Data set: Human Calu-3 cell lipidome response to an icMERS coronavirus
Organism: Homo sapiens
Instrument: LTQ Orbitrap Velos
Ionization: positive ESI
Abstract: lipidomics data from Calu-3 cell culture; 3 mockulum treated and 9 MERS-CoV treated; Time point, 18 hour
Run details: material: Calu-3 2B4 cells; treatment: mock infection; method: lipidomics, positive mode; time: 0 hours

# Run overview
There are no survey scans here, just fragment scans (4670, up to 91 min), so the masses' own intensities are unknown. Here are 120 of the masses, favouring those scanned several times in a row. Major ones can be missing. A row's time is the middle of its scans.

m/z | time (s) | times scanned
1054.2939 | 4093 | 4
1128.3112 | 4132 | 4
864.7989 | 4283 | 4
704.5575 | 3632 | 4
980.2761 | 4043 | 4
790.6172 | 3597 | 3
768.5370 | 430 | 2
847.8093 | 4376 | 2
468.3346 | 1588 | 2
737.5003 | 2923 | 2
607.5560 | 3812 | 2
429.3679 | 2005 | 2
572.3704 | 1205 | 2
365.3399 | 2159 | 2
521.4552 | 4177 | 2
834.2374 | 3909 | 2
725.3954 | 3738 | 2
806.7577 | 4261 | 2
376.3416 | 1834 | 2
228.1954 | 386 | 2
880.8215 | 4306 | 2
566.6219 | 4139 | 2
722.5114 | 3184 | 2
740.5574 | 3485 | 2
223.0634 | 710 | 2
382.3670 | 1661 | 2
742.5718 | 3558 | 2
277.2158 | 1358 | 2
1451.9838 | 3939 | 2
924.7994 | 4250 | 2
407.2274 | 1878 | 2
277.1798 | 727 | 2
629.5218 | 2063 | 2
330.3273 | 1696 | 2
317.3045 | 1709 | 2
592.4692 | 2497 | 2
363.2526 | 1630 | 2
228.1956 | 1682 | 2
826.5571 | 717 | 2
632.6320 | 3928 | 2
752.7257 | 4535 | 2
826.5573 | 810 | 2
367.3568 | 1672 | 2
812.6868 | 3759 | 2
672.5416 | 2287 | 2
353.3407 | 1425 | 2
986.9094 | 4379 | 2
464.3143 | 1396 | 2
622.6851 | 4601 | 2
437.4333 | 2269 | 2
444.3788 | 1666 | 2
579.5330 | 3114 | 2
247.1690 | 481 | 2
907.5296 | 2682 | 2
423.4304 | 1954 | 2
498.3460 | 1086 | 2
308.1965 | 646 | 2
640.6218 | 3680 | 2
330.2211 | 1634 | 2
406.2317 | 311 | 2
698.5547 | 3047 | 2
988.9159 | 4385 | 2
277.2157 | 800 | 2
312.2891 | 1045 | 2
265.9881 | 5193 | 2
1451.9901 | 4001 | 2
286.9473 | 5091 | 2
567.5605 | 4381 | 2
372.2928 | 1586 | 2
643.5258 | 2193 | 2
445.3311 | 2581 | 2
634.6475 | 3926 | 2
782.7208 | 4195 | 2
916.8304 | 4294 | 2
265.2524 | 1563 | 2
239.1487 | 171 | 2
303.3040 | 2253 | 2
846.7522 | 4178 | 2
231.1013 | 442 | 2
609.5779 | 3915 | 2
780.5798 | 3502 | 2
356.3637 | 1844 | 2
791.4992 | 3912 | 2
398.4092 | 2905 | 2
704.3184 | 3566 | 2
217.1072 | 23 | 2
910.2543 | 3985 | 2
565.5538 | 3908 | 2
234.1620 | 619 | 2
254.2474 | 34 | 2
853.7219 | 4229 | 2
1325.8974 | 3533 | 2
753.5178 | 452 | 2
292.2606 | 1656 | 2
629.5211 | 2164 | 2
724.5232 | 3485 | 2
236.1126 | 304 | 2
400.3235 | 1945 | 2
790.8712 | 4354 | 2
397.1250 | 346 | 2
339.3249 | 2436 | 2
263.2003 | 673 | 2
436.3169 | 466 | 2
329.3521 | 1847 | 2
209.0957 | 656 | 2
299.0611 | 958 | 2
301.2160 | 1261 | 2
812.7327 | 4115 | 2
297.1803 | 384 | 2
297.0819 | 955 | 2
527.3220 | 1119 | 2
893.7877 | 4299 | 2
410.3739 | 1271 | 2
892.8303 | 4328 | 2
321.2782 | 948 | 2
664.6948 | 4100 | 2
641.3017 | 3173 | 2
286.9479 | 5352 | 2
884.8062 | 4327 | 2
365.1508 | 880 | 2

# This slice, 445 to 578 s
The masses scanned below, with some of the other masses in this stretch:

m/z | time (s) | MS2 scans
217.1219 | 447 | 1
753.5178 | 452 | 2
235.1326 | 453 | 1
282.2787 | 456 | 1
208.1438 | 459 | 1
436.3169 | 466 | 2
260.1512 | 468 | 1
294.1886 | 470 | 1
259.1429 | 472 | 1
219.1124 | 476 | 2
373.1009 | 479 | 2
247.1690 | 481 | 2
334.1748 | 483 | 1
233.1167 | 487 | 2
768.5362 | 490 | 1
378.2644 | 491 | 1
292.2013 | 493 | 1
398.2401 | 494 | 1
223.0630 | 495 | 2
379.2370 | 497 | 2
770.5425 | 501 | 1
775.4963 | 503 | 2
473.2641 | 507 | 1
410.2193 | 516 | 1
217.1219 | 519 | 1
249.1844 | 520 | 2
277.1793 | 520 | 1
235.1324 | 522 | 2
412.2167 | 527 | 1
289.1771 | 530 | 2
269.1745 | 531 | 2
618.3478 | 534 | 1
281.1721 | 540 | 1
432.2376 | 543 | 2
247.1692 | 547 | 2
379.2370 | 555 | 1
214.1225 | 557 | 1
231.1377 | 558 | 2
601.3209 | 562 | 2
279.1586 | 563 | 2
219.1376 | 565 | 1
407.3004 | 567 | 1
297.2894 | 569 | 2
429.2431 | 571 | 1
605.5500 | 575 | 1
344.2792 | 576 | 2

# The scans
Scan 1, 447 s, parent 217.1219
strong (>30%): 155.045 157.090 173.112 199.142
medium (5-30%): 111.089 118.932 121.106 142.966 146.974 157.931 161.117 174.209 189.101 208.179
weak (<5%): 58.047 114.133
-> Best ion formula, uncertain: C14H17O2+. This scan alone may not settle the call. Much of the strong signal is not assigned to this ion.

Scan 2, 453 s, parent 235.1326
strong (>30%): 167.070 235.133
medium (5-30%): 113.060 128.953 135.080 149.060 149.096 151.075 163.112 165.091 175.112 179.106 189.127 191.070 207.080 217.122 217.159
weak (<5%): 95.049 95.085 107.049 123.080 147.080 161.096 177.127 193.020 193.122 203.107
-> The ion is C14H19O3+.
Fragment ions: 113.060 C6H9O2+ | 135.080 C9H11O+ | 149.060 C9H9O2+ (C5H10O lost) | 149.096 C10H13O+ (C4H6O2 lost) | 151.075 C9H11O2+ (C5H8O lost) | 161.096 C11H13O+ (C3H6O2 lost) | 163.112 C11H15O+ (C3H4O2 lost) | 165.091 C10H13O2+ (C4H6O lost) | 167.070 C9H11O3+ (C5H8 lost) | 175.112 C12H15O+ (C2H4O2 lost) | 177.127 C12H17O+ (C2H2O2 lost) | 179.106 C11H15O2+ (C3H4O lost) | 189.127 C13H17O+ (CH2O2 lost) | 191.070 C11H11O3+ (C3H8 lost) | 193.122 C12H17O2+ (C2H2O lost) | 217.122 C14H17O2+ (H2O lost) | 235.133 C14H19O3+ (precursor)

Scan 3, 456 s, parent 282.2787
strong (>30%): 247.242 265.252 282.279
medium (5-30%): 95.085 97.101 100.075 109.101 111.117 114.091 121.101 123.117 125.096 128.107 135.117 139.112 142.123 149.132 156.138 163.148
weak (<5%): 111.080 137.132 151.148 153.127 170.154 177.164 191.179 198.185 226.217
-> Tentatively the lipid FA 18:1 amide (C18H35NO, [M+H]+).
Fragment ions: 95.085 C7H11+ | 97.101 C7H13+ | 100.075 C5H10NO+ | 109.101 C8H13+ | 111.080 C7H11O+ | 111.117 C8H15+ | 114.091 C6H12NO+ | 121.101 C9H13+ | 123.117 C9H15+ | 125.096 C8H13O+ | 128.107 C7H14NO+ | 135.117 C10H15+ | 137.132 C10H17+ | 139.112 C9H15O+ | 142.123 C8H16NO+ | 149.132 C11H17+ | 151.148 C11H19+ | 153.127 C10H17O+ | 156.138 C9H18NO+ | 170.154 C10H20NO+ | 198.185 C12H24NO+ (C6H12 lost) | 226.217 C14H28NO+ (C4H8 lost) | 247.242 C18H31+ (H2O + NH3 lost) | 265.252 C18H33O+ (NH3 lost) | 282.279 C18H36NO+ (precursor)

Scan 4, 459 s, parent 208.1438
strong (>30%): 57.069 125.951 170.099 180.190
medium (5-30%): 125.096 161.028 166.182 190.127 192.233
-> The ion is C11H18N3O+. This scan alone may not settle the call. Much of the strong signal is not assigned to this ion.

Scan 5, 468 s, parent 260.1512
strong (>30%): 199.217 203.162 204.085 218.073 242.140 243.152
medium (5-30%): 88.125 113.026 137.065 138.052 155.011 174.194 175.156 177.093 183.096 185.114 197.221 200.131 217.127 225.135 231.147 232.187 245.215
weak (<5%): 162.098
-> Precursor loses H2O to 242.140, C2H4O2 to 200.131.

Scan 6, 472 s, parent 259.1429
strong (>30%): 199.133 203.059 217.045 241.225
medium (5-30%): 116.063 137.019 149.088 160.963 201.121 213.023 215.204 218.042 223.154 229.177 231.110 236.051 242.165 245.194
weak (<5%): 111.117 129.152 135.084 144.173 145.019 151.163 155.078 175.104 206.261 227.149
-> Best ion formula, uncertain: C15H19N2O2+. This scan alone may not settle the call. Much of the strong signal is not assigned to this ion.

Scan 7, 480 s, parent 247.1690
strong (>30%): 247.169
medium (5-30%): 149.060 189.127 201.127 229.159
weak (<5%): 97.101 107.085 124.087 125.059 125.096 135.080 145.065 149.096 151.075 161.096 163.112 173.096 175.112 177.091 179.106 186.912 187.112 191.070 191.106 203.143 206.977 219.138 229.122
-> The ion is C16H23O2+.
Fragment ions: 97.101 C7H13+ | 107.085 C8H11+ | 125.059 C7H9O2+ | 125.096 C8H13O+ | 135.080 C9H11O+ | 149.060 C9H9O2+ (C7H14 lost) | 149.096 C10H13O+ (C6H10O lost) | 151.075 C9H11O2+ (C7H12 lost) | 161.096 C11H13O+ (C5H10O lost) | 163.112 C11H15O+ (C5H8O lost) | 173.096 C12H13O+ (C4H10O lost) | 175.112 C12H15O+ (C4H8O lost) | 177.091 C11H13O2+ (C5H10 lost) | 179.106 C11H15O2+ (C5H8 lost) | 187.112 C13H15O+ (C3H8O lost) | 189.127 C13H17O+ (C3H6O lost) | 191.106 C12H15O2+ (C4H8 lost) | 201.127 C14H17O+ (C2H6O lost) | 203.143 C14H19O+ (C2H4O lost) | 219.138 C14H19O2+ (C2H4 lost) | 229.159 C16H21O+ (H2O lost) | 247.169 C16H23O2+ (precursor)

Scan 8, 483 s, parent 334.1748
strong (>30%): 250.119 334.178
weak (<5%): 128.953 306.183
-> Ranked ion formulas (unconfirmed): C17H24N3O4+ 0.10.

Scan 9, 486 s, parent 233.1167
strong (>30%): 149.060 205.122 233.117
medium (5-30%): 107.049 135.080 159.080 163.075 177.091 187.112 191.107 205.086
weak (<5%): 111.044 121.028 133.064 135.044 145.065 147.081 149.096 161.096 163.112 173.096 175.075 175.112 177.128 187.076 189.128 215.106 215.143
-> The ion is C14H17O3+.
Fragment ions: 107.049 C7H7O+ | 111.044 C6H7O2+ | 121.028 C7H5O2+ | 135.080 C9H11O+ (C5H6O2 lost) | 145.065 C10H9O+ (C4H8O2 lost) | 149.060 C9H9O2+ (C5H8O lost) | 149.096 C10H13O+ (C4H4O2 lost) | 159.080 C11H11O+ (C3H6O2 lost) | 161.096 C11H13O+ (C3H4O2 lost) | 163.075 C10H11O2+ (C4H6O lost) | 163.112 C11H15O+ (C3H2O2 lost) | 173.096 C12H13O+ (C2H4O2 lost) | 177.091 C11H13O2+ (C3H4O lost) | 187.076 C12H11O2+ (C2H6O lost) | 187.112 C13H15O+ (CH2O2 lost) | 191.107 C12H15O2+ (C2H2O lost) | 205.086 C12H13O3+ (C2H4 lost) | 205.122 C13H17O2+ (CO lost) | 215.106 C14H15O2+ (H2O lost) | 233.117 C14H17O3+ (precursor)

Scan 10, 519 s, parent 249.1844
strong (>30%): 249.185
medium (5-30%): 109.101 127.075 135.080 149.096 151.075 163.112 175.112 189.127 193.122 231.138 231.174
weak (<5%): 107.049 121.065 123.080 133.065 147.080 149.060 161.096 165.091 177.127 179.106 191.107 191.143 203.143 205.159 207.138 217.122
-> The ion is C16H25O2+.
Fragment ions: 107.049 C7H7O+ | 109.101 C8H13+ | 123.080 C8H11O+ | 127.075 C7H11O2+ | 133.065 C9H9O+ | 135.080 C9H11O+ | 147.080 C10H11O+ | 149.060 C9H9O2+ | 149.096 C10H13O+ | 151.075 C9H11O2+ (C7H14 lost) | 161.096 C11H13O+ (C5H12O lost) | 163.112 C11H15O+ (C5H10O lost) | 165.091 C10H13O2+ (C6H12 lost) | 175.112 C12H15O+ (C4H10O lost) | 177.127 C12H17O+ (C4H8O lost) | 179.106 C11H15O2+ (C5H10 lost) | 189.127 C13H17O+ (C3H8O lost) | 191.143 C13H19O+ (C3H6O lost) | 193.122 C12H17O2+ (C4H8 lost) | 203.143 C14H19O+ (C2H6O lost) | 207.138 C13H19O2+ (C3H6 lost) | 231.174 C16H23O+ (H2O lost) | 249.185 C16H25O2+ (precursor)

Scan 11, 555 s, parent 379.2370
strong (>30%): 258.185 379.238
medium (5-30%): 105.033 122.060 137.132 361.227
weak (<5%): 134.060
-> The ion is C24H31N2O2+. Likely class: Benzene and substituted derivatives.
Fragment ions: 105.033 C7H5O+ | 122.060 C7H8NO+ | 134.060 C8H8NO+ | 137.132 C10H17+ | 258.185 C17H24NO+ | 361.227 C24H29N2O+ (H2O lost) | 379.238 C24H31N2O2+ (precursor)

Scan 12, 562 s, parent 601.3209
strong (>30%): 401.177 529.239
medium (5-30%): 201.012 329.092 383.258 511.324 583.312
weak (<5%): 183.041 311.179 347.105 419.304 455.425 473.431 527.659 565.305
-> The ion is C30H49O12+. This scan alone may not settle the call. Much of the strong signal is not assigned to this ion.

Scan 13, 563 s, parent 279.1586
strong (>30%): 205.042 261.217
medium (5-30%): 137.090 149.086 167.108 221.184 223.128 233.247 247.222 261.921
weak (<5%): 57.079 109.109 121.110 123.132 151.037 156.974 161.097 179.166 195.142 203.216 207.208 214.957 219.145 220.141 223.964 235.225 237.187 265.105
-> Best ion formula, uncertain: C16H23O4+. Much of the strong signal is not assigned to this ion.

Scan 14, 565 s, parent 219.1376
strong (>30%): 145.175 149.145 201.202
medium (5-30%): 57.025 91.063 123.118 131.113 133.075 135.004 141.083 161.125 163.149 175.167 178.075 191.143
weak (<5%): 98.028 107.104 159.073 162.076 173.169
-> The ion is C14H19O2+. This scan alone may not settle the call. Much of the strong signal is not assigned to this ion.

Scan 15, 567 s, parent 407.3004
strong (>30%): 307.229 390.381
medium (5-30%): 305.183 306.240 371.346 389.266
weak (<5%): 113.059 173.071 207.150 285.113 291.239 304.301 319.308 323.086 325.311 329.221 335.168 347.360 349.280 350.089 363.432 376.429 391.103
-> Best ion formula, uncertain: C22H39N4O3+. This scan alone may not settle the call. Much of the strong signal is not assigned to this ion.

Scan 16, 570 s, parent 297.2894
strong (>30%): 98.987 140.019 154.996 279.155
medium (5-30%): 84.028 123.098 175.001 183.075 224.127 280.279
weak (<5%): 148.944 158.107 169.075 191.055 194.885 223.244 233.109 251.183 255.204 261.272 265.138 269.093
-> The ion is C18H37N2O+. This scan alone may not settle the call. Much of the strong signal is not assigned to this ion.

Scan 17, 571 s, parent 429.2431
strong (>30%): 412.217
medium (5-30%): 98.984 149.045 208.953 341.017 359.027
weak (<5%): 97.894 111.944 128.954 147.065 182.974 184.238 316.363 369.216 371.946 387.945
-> Precursor loses NH3 to 412.217. Ranked ion formulas (unconfirmed): C17H37N2O10+ 0.53. If right, neutral C17H33NO10, [M+NH4]+. Assuming C17H37N2O10+: assigned ions: 412.217 C17H34NO10+, 149.045 C5H9O5+.

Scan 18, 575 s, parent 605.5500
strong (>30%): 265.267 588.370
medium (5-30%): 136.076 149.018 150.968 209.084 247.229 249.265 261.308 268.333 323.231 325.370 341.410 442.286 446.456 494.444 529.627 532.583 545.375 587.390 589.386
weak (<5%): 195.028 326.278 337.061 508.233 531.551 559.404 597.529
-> The ion is C39H73O4+. This scan alone may not settle the call. Much of the strong signal is not assigned to this ion.

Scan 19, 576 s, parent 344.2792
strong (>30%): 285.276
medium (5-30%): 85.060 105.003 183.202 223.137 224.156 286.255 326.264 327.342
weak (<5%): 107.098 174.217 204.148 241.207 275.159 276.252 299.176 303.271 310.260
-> Best ion formula, uncertain: C19H38NO4+. Much of the strong signal is not assigned to this ion.

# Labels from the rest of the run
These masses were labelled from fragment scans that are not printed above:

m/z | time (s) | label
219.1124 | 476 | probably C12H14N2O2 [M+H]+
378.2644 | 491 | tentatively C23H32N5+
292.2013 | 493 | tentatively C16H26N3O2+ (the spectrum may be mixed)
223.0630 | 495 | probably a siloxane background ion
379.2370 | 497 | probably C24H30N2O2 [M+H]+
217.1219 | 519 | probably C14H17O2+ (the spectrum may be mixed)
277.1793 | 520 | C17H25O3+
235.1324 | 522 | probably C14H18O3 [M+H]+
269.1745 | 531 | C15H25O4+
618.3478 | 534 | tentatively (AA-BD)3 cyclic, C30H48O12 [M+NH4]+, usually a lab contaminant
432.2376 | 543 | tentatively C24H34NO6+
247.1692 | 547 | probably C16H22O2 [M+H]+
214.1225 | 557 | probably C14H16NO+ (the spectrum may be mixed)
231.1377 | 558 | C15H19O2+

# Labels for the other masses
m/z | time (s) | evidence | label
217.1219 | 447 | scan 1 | tentatively C14H17O2+ (the spectrum may be mixed)
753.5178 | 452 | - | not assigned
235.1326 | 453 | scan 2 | C14H19O3+
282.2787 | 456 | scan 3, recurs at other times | tentatively FA 18:1 amide, C18H35NO [M+H]+, usually a lab contaminant (perhaps background, or a peak's tail)
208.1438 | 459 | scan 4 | probably C11H18N3O+ (the spectrum may be mixed)
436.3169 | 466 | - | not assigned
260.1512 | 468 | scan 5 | not assigned
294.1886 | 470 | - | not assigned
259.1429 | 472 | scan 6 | tentatively C15H19N2O2+ (the spectrum may be mixed)
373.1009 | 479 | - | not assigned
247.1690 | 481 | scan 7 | C16H23O2+
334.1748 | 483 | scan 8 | not assigned
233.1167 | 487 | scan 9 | C14H17O3+
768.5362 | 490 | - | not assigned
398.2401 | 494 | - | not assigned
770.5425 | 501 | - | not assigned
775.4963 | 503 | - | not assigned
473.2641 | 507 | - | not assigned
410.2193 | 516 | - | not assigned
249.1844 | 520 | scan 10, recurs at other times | C16H25O2+ (perhaps background, or a peak's tail)
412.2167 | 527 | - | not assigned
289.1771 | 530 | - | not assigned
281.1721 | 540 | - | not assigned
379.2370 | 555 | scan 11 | C24H31N2O2+
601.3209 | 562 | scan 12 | probably C30H49O12+ (the spectrum may be mixed)
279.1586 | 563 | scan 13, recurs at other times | tentatively C16H23O4+ (the spectrum may be mixed) (perhaps background, or a peak's tail)
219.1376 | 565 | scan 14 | probably C14H19O2+ (the spectrum may be mixed)
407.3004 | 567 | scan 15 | tentatively C22H39N4O3+ (the spectrum may be mixed)
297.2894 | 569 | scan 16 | probably C18H37N2O+ (the spectrum may be mixed)
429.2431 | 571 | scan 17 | not assigned
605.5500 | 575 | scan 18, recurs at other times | probably C39H73O4+ (the spectrum may be mixed) (perhaps background, or a peak's tail)
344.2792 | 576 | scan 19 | tentatively C19H38NO4+ (the spectrum may be mixed)